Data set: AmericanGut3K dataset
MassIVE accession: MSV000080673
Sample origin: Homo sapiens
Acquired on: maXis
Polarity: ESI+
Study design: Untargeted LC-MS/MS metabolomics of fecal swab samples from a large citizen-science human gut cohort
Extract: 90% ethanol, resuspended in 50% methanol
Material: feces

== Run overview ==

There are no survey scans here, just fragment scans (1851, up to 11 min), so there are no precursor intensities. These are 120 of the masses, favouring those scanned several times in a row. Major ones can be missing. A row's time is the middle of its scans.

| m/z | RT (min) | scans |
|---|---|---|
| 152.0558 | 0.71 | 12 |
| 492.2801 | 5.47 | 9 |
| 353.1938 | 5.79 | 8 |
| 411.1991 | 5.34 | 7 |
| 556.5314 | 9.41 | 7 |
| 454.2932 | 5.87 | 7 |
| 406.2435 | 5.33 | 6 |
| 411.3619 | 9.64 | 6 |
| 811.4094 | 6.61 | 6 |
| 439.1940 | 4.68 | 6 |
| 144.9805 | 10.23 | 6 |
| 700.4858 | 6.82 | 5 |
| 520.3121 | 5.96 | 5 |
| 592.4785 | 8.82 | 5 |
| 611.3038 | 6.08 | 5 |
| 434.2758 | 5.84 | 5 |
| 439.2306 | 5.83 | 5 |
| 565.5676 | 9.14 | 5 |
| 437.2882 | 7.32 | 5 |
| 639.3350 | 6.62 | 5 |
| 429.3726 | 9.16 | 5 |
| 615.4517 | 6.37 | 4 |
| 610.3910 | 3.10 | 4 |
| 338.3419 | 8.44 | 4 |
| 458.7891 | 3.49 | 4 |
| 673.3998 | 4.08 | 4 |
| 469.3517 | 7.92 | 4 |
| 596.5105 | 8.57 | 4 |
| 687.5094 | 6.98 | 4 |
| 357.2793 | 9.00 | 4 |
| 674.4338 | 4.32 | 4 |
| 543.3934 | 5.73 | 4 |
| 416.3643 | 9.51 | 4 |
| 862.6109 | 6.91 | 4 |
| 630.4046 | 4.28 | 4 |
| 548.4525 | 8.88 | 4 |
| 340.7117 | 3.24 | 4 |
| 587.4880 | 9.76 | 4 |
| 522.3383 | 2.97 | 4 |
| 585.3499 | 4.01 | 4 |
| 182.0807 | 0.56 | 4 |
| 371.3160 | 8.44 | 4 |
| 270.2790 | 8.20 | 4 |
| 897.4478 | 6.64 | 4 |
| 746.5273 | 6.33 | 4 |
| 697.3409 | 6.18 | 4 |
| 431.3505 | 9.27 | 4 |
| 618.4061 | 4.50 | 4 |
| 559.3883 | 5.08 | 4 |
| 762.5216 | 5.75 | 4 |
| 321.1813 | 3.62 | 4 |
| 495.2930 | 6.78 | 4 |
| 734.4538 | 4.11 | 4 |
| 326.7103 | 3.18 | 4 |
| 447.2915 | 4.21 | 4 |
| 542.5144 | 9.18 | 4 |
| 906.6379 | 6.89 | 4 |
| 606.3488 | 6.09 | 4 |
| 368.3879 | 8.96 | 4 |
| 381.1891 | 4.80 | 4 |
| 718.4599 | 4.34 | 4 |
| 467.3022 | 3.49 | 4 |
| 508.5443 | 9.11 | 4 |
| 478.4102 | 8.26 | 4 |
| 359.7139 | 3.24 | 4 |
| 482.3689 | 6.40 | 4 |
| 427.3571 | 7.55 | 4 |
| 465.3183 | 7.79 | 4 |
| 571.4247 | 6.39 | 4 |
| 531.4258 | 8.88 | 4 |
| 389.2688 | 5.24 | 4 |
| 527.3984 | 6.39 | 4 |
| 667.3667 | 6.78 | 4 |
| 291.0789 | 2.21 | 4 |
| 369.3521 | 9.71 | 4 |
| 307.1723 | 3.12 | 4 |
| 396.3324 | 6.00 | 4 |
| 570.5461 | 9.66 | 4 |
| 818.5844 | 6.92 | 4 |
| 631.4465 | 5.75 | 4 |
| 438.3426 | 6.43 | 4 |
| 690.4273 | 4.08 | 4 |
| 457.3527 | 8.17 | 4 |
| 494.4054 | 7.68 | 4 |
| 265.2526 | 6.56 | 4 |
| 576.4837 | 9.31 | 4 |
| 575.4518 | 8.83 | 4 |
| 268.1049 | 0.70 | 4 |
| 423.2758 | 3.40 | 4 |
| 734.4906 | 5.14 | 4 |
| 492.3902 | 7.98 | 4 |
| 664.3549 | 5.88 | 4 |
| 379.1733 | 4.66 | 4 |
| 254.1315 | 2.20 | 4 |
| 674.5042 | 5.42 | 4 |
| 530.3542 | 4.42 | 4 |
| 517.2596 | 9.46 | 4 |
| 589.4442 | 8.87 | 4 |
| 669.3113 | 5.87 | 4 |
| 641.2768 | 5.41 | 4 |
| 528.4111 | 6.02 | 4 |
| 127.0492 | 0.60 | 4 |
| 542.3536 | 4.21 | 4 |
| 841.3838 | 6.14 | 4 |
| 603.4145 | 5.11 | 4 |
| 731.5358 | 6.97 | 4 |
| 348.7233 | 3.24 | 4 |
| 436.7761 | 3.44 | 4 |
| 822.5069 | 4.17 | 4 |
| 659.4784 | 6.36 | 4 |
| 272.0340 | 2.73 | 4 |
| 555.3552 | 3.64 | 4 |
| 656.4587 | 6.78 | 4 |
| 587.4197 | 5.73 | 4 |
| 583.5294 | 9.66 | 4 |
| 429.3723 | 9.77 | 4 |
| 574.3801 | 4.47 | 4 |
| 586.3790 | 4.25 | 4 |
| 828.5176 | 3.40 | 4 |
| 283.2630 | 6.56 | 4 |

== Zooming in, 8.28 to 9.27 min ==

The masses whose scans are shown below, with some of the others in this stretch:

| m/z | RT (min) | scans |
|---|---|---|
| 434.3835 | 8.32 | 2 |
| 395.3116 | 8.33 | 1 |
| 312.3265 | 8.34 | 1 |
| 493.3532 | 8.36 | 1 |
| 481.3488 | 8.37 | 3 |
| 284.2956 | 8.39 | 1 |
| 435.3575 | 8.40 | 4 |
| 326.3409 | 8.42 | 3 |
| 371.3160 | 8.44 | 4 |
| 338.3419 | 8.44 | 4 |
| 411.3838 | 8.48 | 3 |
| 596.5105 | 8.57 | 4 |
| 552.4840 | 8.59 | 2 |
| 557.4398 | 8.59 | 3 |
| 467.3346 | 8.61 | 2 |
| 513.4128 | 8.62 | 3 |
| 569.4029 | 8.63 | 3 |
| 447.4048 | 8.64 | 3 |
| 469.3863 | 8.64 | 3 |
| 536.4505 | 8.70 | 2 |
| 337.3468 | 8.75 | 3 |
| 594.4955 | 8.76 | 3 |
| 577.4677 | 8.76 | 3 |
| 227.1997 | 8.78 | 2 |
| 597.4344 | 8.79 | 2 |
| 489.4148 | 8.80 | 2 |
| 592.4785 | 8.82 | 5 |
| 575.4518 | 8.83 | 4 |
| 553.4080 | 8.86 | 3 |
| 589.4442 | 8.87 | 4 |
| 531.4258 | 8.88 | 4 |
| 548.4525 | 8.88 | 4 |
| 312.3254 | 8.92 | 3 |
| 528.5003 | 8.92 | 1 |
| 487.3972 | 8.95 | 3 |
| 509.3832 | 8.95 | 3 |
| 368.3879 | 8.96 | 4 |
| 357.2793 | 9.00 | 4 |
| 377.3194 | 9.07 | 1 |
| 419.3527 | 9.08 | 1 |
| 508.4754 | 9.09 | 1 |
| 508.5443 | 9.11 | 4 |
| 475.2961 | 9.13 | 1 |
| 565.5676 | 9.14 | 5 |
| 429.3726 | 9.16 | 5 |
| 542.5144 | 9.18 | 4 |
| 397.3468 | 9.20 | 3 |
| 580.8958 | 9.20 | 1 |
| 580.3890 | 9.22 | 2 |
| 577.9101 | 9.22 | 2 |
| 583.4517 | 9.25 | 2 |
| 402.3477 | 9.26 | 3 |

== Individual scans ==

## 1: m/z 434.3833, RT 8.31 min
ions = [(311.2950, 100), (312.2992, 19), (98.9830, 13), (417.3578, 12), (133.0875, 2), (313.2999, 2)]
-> Ion formula C24H52NO5+; adduct and structure open. Some main peaks are unassigned, so the spectrum may be mixed.

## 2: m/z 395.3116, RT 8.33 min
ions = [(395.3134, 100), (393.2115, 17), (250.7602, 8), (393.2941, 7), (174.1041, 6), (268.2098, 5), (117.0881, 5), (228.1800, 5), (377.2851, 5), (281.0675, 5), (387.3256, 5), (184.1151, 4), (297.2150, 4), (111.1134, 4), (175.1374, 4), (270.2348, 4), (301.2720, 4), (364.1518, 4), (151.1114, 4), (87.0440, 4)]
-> Best ion formula, uncertain: C22H44NaO4+. Another ion of the same compound would help confirm this.

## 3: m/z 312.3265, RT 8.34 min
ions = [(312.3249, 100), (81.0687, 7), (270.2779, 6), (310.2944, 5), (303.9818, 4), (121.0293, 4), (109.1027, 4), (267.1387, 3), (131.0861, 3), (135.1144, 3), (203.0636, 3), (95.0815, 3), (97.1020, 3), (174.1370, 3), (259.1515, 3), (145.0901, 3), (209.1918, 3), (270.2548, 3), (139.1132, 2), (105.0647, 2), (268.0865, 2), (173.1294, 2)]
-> Best ion formula, uncertain: C20H42NO+.

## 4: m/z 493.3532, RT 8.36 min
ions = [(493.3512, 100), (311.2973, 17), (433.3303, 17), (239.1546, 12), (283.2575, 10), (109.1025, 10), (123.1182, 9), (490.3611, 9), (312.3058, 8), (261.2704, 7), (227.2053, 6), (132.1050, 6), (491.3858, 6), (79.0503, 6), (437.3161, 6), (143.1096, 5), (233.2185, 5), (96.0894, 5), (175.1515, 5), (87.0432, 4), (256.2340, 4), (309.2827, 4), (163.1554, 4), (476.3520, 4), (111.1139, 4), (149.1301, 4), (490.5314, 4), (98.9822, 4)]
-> Precursor loses C2H4O2 to 433.3303. Small ions: 163.1554 C6H19N4O+, 87.0432 C4H7O2+.

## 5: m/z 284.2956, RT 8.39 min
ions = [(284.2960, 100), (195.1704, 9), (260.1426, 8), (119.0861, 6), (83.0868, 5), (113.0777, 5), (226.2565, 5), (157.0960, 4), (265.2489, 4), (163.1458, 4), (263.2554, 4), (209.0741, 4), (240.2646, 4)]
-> Ion formula C18H38NO+; adduct and structure open. A better scan would help confirm this.

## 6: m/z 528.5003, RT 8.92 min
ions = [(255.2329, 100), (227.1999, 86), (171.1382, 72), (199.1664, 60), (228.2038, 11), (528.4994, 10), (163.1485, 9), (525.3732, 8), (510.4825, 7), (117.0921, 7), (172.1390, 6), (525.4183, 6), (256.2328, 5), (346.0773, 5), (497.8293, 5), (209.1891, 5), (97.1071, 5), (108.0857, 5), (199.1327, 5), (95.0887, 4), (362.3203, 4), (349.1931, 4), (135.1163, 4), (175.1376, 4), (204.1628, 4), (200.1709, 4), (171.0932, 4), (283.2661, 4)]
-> Ion formula C32H66NO4+; adduct and structure open. A better scan would help confirm this.
Annotated peaks:
- 528.4994: precursor
- 255.2329: C16H31O2+
- 227.1999: C14H27O2+
- 209.1891: C14H25O+
- 199.1327: C11H19O3+
- 171.1382: C10H19O2+
- 163.1485: C12H19+
- 135.1163: C10H15+

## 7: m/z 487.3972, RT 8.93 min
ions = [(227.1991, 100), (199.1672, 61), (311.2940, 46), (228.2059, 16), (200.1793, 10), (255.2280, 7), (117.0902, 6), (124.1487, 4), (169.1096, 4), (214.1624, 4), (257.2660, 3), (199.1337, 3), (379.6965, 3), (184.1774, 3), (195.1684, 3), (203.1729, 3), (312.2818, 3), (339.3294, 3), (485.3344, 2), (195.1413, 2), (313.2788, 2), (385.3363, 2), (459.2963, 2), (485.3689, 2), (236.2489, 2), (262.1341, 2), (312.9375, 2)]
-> Best ion formula, uncertain: C28H55O6+. A better scan would help confirm this.
Ranked candidates for C28H54O6 [M+H]+:
- 2-[2-(2-decanoyloxyethoxy)ethoxy]ethyl dodecanoate, CCCCCCCCCCCC(=O)OCCOCCOCCOC(=O)CCCCCCCCC (0.12)
- other (0.88)
Annotated peaks:
- 311.2940: C20H39O2+
- 227.1991: C14H27O2+
- 117.0902: C6H13O2+

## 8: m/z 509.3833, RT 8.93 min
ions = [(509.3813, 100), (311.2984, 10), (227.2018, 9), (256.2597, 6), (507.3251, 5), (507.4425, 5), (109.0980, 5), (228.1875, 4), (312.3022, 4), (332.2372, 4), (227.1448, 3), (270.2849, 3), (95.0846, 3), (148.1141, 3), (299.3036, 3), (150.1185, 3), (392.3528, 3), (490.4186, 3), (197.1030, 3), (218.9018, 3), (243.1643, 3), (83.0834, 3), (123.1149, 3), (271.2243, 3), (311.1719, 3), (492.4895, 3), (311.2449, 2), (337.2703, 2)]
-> Best ion formula, uncertain: C30H53O6+.

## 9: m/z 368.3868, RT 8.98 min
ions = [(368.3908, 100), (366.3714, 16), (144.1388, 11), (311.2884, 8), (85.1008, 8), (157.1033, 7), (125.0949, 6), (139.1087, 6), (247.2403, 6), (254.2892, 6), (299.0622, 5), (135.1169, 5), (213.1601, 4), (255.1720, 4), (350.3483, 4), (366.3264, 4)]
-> Small ions: 144.1388 C8H18NO+, 135.1169 C10H15+, 85.1008 C6H13+.

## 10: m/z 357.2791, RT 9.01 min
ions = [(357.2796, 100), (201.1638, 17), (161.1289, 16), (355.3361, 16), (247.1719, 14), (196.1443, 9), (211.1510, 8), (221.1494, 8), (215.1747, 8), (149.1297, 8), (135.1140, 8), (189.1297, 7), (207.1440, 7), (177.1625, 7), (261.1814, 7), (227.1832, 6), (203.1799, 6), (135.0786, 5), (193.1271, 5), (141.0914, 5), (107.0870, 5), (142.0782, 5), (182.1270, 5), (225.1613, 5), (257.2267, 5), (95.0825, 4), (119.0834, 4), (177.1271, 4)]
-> Best ion formula, uncertain: C24H37O2+.

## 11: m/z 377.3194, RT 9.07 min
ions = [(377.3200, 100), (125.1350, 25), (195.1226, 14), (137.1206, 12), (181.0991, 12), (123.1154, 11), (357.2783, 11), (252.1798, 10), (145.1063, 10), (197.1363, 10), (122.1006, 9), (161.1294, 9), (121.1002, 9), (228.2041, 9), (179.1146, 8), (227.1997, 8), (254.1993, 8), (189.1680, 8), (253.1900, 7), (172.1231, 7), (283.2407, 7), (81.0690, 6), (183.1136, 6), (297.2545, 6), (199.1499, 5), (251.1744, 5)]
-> Best ion formula, uncertain: C28H41+. A better scan would help confirm this.

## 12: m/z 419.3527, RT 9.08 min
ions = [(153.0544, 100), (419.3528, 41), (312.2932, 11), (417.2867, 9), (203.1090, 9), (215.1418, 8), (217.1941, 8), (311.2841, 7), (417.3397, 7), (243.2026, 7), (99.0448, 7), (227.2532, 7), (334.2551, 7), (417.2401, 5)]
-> Best ion formula, uncertain: C27H47O3+.
Ranked candidates for C27H46O3 [M+H]+:
- methyl 4-nonadecoxybenzoate, CCCCCCCCCCCCCCCCCCCOc1ccc(C(=O)OC)cc1 (0.14)
- other (0.86)
Annotated peaks:
- 419.3528: precursor
- 217.1941: C16H25+
- 215.1418: C15H19O+
- 153.0544: C8H9O3+
- 99.0448: C5H7O2+

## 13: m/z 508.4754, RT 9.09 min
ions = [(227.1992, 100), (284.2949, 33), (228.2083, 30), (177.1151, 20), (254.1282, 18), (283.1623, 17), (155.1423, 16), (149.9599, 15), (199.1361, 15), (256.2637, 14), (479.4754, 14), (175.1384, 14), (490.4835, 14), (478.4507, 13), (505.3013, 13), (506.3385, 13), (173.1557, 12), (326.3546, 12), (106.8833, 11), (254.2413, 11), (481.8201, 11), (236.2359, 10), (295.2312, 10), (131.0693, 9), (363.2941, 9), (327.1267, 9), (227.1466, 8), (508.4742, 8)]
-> Tentatively the lipid Cer 32:2;O2 (C32H61NO3, [M+H]+). A better scan would help confirm this.
Annotated peaks:
- 508.4742: precursor
- 284.2949: C18H38NO+
- 256.2637: C16H34NO+
- 236.2359: C16H30N+
- 227.1992: C14H27O2+
- 155.1423: C10H19O+
- 131.0693: C6H11O3+

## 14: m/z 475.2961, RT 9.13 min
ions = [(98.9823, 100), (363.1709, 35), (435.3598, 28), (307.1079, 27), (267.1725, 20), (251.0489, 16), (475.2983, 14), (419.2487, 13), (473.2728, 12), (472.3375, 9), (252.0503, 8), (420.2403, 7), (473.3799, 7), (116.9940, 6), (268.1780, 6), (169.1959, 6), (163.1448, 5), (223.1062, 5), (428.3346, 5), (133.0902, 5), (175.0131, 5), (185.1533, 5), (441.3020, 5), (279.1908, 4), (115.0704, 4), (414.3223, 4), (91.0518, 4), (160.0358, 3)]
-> Best ion formula, uncertain: C28H44O4P+. A better scan would help confirm this. Some main peaks are unassigned, so the spectrum may be mixed.

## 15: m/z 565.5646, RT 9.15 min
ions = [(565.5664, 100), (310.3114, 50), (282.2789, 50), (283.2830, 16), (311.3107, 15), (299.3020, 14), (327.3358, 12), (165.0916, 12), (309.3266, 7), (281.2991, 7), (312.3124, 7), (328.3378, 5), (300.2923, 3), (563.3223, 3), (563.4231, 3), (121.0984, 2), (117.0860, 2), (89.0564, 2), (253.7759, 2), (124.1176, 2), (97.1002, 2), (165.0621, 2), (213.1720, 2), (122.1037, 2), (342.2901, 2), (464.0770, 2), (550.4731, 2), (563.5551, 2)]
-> [M+H]+ of C36H72N2O2; a weak lead is N-[2-(hexadecanoylamino)ethyl]octadecanamide, CCCCCCCCCCCCCCCCCC(=O)NCCNC(=O)CCCCCCCCCCCCCCC or something close to it. A better scan would help confirm this.
Annotated peaks:
- 565.5664: precursor
- 327.3358: C20H43N2O+
- 310.3114: C20H40NO+
- 309.3266: C20H41N2+
- 282.2789: C18H36NO+
- 165.0916: C10H13O2+
- 97.1002: C7H13+

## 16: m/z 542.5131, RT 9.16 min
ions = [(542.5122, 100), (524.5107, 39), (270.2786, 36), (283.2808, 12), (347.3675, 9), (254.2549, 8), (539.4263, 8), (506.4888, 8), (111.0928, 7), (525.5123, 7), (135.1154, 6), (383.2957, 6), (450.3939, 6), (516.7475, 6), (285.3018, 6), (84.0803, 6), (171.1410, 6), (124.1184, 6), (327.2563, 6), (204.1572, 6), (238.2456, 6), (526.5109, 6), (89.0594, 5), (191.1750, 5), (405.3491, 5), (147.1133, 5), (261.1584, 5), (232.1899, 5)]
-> Best ion formula, uncertain: C33H68NO4+.

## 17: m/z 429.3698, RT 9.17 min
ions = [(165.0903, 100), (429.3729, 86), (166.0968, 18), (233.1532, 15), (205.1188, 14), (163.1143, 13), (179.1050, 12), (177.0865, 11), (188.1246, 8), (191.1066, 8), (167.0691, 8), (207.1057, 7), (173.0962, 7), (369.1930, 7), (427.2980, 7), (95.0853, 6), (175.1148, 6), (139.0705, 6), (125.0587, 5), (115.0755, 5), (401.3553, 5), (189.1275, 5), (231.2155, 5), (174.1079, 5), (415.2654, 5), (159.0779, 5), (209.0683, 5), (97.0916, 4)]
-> Ion formula C29H49O2+; adduct and structure open. A better scan would help confirm this.
Annotated peaks:
- 429.3729: precursor
- 233.1532: C15H21O2+
- 191.1066: C12H15O2+
- 189.1275: C13H17O+
- 173.0962: C12H13O+
- 165.0903: C10H13O2+
- 125.0587: C7H9O2+
- 115.0755: C6H11O2+
- 95.0853: C7H11+

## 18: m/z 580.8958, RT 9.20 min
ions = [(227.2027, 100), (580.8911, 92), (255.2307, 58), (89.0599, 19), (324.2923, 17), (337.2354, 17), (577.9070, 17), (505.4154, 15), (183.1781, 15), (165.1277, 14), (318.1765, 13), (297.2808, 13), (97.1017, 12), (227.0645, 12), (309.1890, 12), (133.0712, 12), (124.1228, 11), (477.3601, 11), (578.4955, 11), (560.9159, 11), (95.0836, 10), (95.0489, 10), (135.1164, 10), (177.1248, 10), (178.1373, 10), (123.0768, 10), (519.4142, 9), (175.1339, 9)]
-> Small ions: 165.1277 C11H17O+, 135.1164 C10H15+, 97.1017 C7H13+, 89.0599 C4H9O2+. Often a marker: 89.0599 (polyethylene glycol unit); isomers are possible.

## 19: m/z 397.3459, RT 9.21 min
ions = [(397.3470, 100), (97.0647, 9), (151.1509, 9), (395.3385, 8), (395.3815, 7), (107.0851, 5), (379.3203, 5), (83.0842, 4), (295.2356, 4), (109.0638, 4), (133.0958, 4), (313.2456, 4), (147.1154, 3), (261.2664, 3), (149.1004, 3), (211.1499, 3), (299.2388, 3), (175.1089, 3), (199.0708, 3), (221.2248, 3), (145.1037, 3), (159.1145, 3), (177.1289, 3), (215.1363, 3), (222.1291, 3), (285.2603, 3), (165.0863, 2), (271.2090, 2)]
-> Best ion formula, uncertain: C28H45O+.

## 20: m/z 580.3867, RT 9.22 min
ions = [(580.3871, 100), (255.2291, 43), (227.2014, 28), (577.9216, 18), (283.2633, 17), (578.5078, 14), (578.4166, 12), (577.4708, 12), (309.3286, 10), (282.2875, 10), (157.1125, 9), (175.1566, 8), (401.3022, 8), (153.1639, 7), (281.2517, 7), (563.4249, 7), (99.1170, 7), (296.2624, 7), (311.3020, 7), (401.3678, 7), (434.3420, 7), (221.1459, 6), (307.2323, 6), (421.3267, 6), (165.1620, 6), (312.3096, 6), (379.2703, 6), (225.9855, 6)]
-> Small ions: 153.1639 C11H21+, 99.1170 C7H15+.

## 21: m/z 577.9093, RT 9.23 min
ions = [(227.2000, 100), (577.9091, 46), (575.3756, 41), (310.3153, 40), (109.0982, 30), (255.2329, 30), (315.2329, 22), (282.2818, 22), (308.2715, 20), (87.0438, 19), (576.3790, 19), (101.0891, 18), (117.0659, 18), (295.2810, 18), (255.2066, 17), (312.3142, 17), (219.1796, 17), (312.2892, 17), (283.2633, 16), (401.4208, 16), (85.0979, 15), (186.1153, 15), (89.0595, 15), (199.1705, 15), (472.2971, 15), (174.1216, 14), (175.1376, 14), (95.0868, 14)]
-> Small ions: 89.0595 C4H9O2+, 87.0438 C4H7O2+.

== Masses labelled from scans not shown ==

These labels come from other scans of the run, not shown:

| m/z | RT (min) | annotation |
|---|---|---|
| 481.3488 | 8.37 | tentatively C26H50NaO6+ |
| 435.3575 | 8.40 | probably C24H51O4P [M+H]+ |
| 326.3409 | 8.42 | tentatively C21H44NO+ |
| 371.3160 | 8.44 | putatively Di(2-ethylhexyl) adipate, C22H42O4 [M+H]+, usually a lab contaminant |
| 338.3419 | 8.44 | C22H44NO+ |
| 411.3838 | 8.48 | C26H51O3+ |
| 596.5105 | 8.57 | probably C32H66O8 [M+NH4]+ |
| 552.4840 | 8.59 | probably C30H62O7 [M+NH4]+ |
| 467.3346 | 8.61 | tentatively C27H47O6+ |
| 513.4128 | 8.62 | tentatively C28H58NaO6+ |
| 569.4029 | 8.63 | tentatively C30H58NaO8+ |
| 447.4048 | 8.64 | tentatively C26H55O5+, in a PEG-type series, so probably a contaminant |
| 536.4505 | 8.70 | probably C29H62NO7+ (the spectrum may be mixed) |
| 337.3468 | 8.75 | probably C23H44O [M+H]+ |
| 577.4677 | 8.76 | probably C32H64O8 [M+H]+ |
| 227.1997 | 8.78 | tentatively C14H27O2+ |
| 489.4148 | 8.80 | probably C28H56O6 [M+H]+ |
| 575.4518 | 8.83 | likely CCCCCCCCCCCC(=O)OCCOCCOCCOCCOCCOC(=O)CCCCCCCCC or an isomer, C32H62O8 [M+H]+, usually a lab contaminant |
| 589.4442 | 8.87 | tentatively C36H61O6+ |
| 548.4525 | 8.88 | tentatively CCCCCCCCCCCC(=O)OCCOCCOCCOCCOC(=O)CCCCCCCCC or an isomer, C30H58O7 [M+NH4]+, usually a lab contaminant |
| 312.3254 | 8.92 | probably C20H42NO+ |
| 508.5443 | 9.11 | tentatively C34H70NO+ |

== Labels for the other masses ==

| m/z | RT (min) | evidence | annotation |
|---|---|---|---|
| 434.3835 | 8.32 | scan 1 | probably C24H52NO5+ (the spectrum may be mixed) |
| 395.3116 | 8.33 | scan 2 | tentatively C22H44NaO4+ |
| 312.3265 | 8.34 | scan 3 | tentatively C20H42NO+ |
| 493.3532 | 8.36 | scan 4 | unknown |
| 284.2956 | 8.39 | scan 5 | probably C18H38NO+ |
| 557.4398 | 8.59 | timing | probably [M+Na]+ of the molecule that gives 552.4840 (C30H62O7) |
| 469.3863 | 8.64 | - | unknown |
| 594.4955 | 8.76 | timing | probably [M+NH4]+ of the molecule that gives 577.4677 (C32H64O8) |
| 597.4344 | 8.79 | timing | probably [M+Na]+ of the molecule that gives 575.4518 (C32H62O8), usually a lab contaminant |
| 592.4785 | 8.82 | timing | probably [M+NH4]+ of the molecule that gives 575.4518 (C32H62O8), usually a lab contaminant |
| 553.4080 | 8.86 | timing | probably [M+Na]+ of the molecule that gives 548.4525 (tentatively CCCCCCCCCCCC(=O)OCCOCCOCCOCCOC(=O)CCCCCCCCC or an isomer), usually a lab contaminant |
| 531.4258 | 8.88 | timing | probably [M+H]+ of the molecule that gives 548.4525 (tentatively CCCCCCCCCCCC(=O)OCCOCCOCCOCCOC(=O)CCCCCCCCC or an isomer), usually a lab contaminant |
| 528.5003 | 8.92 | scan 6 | probably C32H66NO4+ |
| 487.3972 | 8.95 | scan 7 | tentatively C28H55O6+ |
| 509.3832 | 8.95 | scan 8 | tentatively C30H53O6+ |
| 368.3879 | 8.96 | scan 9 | unknown |
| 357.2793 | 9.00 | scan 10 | tentatively C24H37O2+ |
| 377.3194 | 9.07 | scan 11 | tentatively C28H41+ |
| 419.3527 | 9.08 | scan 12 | tentatively C27H47O3+ |
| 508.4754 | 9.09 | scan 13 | tentatively Cer 32:2;O2, C32H61NO3 [M+H]+ |
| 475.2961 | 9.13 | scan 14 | tentatively C28H44O4P+ (the spectrum may be mixed) |
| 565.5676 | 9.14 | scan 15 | tentatively N-[2-(hexadecanoylamino)ethyl]octadecanamide or an isomer, C36H72N2O2 [M+H]+, usually a lab contaminant |
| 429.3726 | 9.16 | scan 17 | probably C29H49O2+ |
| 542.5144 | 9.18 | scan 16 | tentatively C33H68NO4+ |
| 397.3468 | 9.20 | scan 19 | tentatively C28H45O+ |
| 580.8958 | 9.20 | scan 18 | unknown |
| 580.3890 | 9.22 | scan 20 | unknown |
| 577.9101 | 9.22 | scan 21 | unknown |
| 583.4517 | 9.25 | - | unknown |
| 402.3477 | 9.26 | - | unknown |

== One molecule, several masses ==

- At 8.59 min, 2 masses probably come from one molecule, C30H62O7: 552.4840 [M+NH4]+ and 557.4398 [M+Na]+.
- At 8.76 min, 2 masses probably come from one molecule, C32H64O8: 577.4677 [M+H]+ and 594.4955 [M+NH4]+.
- At 8.83 min, 3 masses probably come from one molecule, likely CCCCCCCCCCCC(=O)OCCOCCOCCOCCOCCOC(=O)CCCCCCCCC or an isomer (C32H62O8), usually a lab contaminant: 575.4518 [M+H]+, 597.4344 [M+Na]+ and 592.4785 [M+NH4]+.
- At 8.88 min, 3 masses probably come from one molecule, tentatively CCCCCCCCCCCC(=O)OCCOCCOCCOCCOC(=O)CCCCCCCCC or an isomer (C30H58O7), usually a lab contaminant: 548.4525 [M+NH4]+, 531.4258 [M+H]+ and 553.4080 [M+Na]+.